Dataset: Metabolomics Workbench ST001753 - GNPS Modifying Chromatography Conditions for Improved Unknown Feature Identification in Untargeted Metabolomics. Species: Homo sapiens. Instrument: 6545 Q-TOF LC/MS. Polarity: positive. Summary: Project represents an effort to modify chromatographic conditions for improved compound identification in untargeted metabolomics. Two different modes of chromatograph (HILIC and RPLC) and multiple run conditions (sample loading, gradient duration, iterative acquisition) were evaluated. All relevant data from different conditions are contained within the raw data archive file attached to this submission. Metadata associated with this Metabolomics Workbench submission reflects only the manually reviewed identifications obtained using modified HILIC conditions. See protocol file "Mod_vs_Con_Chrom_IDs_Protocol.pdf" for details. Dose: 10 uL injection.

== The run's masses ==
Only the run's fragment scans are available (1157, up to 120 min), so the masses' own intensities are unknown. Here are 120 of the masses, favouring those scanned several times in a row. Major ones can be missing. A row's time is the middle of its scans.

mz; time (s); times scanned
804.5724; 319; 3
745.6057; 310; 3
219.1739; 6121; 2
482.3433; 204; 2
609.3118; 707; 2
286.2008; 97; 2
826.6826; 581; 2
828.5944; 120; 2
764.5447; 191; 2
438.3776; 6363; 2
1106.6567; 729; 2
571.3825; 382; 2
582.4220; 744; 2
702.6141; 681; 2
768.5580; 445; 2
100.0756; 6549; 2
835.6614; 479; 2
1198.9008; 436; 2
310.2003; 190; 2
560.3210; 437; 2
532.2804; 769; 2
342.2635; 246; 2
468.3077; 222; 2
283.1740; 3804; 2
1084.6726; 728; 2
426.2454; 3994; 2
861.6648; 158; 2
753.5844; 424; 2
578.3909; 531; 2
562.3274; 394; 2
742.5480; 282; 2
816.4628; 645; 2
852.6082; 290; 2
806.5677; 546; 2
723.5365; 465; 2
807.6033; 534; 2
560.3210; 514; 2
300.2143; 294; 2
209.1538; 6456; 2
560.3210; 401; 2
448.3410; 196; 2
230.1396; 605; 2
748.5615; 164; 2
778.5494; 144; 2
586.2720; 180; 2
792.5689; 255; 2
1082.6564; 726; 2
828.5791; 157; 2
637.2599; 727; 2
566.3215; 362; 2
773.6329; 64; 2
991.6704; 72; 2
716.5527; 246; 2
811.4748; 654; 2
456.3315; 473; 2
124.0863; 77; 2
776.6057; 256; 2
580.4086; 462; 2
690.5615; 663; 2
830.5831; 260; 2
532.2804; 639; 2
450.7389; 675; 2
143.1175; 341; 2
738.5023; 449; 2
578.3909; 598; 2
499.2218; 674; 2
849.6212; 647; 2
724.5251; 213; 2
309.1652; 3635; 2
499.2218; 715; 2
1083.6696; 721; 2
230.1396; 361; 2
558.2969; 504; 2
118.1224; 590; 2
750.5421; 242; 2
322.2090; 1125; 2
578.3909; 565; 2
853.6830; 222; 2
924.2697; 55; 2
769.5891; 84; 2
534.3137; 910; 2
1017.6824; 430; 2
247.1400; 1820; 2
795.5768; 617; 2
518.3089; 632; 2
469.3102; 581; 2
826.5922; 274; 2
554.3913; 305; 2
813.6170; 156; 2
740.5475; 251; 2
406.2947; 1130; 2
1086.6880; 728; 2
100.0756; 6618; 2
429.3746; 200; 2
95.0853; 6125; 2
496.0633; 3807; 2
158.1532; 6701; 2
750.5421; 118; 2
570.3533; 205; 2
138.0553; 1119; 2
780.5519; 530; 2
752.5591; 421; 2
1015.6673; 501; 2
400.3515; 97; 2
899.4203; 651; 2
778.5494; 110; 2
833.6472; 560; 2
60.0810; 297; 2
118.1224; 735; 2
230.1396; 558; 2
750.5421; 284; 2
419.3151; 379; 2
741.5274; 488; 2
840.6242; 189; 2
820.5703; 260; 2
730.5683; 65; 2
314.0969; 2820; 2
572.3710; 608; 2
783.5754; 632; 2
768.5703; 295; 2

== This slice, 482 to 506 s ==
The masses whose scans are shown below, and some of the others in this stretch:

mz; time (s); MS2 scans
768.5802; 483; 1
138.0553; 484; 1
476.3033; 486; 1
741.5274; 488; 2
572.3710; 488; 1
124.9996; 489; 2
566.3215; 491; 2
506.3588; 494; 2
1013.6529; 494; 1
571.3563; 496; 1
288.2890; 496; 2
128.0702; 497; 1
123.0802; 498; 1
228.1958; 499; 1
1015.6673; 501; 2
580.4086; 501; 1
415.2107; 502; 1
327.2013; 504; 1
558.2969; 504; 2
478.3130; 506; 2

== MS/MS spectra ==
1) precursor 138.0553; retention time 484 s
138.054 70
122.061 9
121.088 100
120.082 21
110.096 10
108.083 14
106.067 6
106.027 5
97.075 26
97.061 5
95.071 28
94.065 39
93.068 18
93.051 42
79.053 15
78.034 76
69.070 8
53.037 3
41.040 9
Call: Best ion formula, uncertain: C7H8NO2+.

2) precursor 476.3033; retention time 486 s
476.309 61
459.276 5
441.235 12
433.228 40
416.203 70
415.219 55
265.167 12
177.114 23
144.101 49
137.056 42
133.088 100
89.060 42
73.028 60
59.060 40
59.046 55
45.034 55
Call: By mass alone: 89.060 C4H9O2+, 73.028 C3H5O2+, 59.060 C2H7N2+, 45.034 C2H5O+.

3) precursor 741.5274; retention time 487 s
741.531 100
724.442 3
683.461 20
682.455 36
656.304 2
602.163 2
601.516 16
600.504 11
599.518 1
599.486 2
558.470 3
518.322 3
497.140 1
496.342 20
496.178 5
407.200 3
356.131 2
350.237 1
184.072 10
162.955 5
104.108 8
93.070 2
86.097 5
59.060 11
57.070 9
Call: Precursor loses C3H9N to 682.455. By mass alone: 93.070 C7H9+, 86.097 C5H12N+, 59.060 C2H7N2+, 57.070 C4H9+.

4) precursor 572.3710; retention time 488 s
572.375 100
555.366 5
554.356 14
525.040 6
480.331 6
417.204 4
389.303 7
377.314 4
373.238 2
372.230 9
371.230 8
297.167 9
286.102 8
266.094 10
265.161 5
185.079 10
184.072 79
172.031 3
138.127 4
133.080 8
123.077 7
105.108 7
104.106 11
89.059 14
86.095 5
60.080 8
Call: Lipid: LPC 22:4 (C30H54NO7P, [M+H]+).
Peak formulas, by exact mass: m/z 60.080 C3H10N+; m/z 104.106 C5H14NO+; m/z 138.127 C9H16N+; m/z 266.094 C13H17NO3P+; m/z 372.230 C19H35NO4P+; m/z 389.303 C25H41O3+; m/z 417.204 C20H34O7P+; m/z 554.356 C30H53NO6P+; m/z 572.375 C30H55NO7P+ (precursor)

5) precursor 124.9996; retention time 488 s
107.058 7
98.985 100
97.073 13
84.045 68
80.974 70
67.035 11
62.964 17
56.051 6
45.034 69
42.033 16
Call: Best ion formula, uncertain: C2H6O4P+. The call may need more than this one scan.
Peak formulas, by exact mass: m/z 45.034 C2H5O+; m/z 80.974 H2O3P+; m/z 98.985 H4O4P+
Possible structures (probability): O=P1(O)OCCO1 as [M+H]+: 28%; 2-Hydroxyethyl phosphate, O=P(O)(O)OCCO as [M+H-H2O]+: 6%; none of these: 66%

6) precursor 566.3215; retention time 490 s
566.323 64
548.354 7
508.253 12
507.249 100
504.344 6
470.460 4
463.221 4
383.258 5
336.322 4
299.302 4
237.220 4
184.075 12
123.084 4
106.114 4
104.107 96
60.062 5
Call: Likely the lipid LPC 20:4 (C28H50NO7P, [M+Na]+).
Peak formulas, by exact mass: m/z 104.107 C5H14NO+; m/z 336.322 C20H43NNaO+; m/z 383.258 C25H35O3+; m/z 463.221 C23H37NaO6P+; m/z 507.249 C25H41NaO7P+; m/z 566.323 C28H50NNaO7P+ (precursor)

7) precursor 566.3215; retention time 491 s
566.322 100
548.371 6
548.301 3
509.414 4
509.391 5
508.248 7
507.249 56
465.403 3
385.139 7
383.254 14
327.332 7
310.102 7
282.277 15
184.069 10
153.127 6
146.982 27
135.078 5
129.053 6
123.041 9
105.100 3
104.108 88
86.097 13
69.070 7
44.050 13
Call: Composition C28H50NNaO7P+; not identified further. Likely class: Glycerophospholipids.
Peak formulas, by exact mass: m/z 44.050 C2H6N+; m/z 69.070 C5H9+; m/z 86.097 C5H12N+; m/z 123.041 C5H8NaO2+; m/z 129.053 C4H10NaO3+; m/z 135.078 C7H12NaO+; m/z 146.982 C2H5NaO4P+; m/z 153.127 C10H17O+; m/z 310.102 C9H22NNaO7P+; m/z 507.249 C25H41NaO7P+; m/z 566.322 C28H50NNaO7P+ (precursor)

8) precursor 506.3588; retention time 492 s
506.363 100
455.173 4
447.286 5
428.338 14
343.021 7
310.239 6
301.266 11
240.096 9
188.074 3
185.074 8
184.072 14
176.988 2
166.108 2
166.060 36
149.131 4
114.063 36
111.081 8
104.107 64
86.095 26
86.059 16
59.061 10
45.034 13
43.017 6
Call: By mass alone: 149.131 C11H17+, 104.107 C5H14NO+, 86.095 C5H12N+, 59.061 C2H7N2+, 45.034 C2H5O+, 43.017 C2H3O+.

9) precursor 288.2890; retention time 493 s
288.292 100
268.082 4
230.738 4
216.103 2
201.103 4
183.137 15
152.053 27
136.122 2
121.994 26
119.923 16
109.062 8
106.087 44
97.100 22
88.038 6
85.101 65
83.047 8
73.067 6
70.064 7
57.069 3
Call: By mass alone: 88.038 C3H6NO2+, 85.101 C6H13+.

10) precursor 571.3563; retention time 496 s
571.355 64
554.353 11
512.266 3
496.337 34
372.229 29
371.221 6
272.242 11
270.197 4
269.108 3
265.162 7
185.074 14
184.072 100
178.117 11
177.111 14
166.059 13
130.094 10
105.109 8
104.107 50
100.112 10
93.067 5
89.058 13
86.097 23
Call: By mass alone: 104.107 C5H14NO+, 100.112 C6H14N+, 86.097 C5H12N+.

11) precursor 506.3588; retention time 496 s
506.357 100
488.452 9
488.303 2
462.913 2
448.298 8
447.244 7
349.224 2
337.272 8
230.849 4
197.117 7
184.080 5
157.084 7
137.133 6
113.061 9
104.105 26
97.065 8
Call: Best ion formula, uncertain: C26H53NO6P+.

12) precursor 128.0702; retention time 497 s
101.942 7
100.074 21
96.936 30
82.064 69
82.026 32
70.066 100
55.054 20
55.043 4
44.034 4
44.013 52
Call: Best ion formula, uncertain: C6H10NO2+. The call may need more than this one scan.

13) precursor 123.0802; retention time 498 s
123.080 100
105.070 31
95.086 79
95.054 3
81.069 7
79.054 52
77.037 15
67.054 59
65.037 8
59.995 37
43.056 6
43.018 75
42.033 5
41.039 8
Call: C8H11O+; most likely C8H10O as [M+H]+. No structure assigned.
Peak formulas, by exact mass: m/z 41.039 C3H5+; m/z 43.018 C2H3O+; m/z 67.054 C5H7+; m/z 79.054 C6H7+; m/z 81.069 C6H9+; m/z 95.086 C7H11+; m/z 105.070 C8H9+; m/z 123.080 C8H11O+ (precursor)

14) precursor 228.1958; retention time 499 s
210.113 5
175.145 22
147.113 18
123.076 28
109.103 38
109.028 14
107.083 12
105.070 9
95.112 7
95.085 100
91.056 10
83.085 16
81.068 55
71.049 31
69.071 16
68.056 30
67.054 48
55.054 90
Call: Best ion formula, uncertain: C13H26NO2+. The call may need more than this one scan.
Peak formulas, by exact mass: m/z 55.054 C4H7+; m/z 67.054 C5H7+; m/z 69.071 C5H9+; m/z 71.049 C4H7O+; m/z 83.085 C6H11+; m/z 95.085 C7H11+; m/z 105.070 C8H9+

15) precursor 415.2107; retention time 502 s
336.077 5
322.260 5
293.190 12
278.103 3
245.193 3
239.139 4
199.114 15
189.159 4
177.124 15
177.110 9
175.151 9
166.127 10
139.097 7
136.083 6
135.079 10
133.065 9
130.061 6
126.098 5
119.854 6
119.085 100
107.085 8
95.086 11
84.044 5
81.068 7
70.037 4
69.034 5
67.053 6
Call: Composition C24H31O6+; not identified further.
Peak formulas, by exact mass: m/z 67.053 C5H7+; m/z 69.034 C4H5O+; m/z 95.086 C7H11+; m/z 107.085 C8H11+; m/z 119.085 C9H11+; m/z 133.065 C9H9O+; m/z 135.079 C9H11O+; m/z 293.190 C21H25O+
Possible structures (probability): Dimethyldibenzylidene sorbitol, Cc1ccc(C2OC3COC(c4ccc(C)c(C)c4)OC3C(C(O)CO)O2)cc1C as [M+H]+: 15%; CCc1ccc(C2OC3COC(c4ccc(CC)cc4)OC3C(C(O)CO)O2)cc1 as [M+H]+: 8%; Schizandrin, COc1cc2c(c(OC)c1OC)-c1c(cc(OC)c(OC)c1OC)CC(C)(O)C(C)C2 as [M+H-H2O]+: 5%; none of these: 72%

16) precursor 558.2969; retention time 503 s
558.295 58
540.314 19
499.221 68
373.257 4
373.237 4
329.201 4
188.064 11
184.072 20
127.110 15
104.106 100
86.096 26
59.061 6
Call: Tentatively the lipid LPC 18:2 (C26H50NO7P, [M+K]+).
Peak formulas, by exact mass: m/z 86.096 C5H12N+; m/z 104.106 C5H14NO+; m/z 499.221 C23H41KO7P+; m/z 558.295 C26H50KNO7P+ (precursor)

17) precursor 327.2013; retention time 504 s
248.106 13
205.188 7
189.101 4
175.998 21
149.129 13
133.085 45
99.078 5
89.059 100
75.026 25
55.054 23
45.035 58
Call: Tentatively heptaethylene glycol, OCCOCCOCCOCCOCCOCCOCCO (C14H30O8, [M+H]+). The call may need more than this one scan.
Peak formulas, by exact mass: m/z 55.054 C4H7+; m/z 89.059 C4H9O2+; m/z 133.085 C6H13O3+
Possible structures for C14H30O8 [M+H]+ (probability): heptaethylene glycol, OCCOCCOCCOCCOCCOCCOCCO: 58%; none of these: 42%

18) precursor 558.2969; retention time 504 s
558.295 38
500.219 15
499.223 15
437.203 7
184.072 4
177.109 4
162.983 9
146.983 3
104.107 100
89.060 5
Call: Tentatively the lipid LPC 18:2 (C26H50NO7P, [M+K]+).
Peak formulas, by exact mass: m/z 104.107 C5H14NO+; m/z 437.203 C18H39KO7P+; m/z 499.223 C23H41KO7P+; m/z 558.295 C26H50KNO7P+ (precursor)

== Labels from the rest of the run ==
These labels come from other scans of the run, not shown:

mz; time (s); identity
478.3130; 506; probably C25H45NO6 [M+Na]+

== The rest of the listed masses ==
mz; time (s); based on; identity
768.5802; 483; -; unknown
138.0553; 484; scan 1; tentatively C7H8NO2+
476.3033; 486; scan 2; unknown
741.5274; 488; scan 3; unknown
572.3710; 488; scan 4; LPC 22:4, C30H54NO7P [M+H]+
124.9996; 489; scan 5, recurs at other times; tentatively C2H6O4P+ (perhaps background, or a peak's tail)
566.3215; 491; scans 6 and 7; likely LPC 20:4, C28H50NO7P [M+Na]+
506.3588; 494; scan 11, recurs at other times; tentatively C26H53NO6P+ (perhaps background, or a peak's tail)
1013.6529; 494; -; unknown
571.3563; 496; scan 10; unknown
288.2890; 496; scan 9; unknown
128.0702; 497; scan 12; tentatively C6H10NO2+
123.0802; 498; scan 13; probably C8H10O [M+H]+
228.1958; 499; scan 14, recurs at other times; tentatively C13H26NO2+ (perhaps background, or a peak's tail)
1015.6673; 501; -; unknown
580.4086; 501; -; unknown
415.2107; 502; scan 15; C24H31O6+
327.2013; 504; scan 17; tentatively heptaethylene glycol, C14H30O8 [M+H]+, usually a lab contaminant
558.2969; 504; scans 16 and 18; tentatively LPC 18:2, C26H50NO7P [M+K]+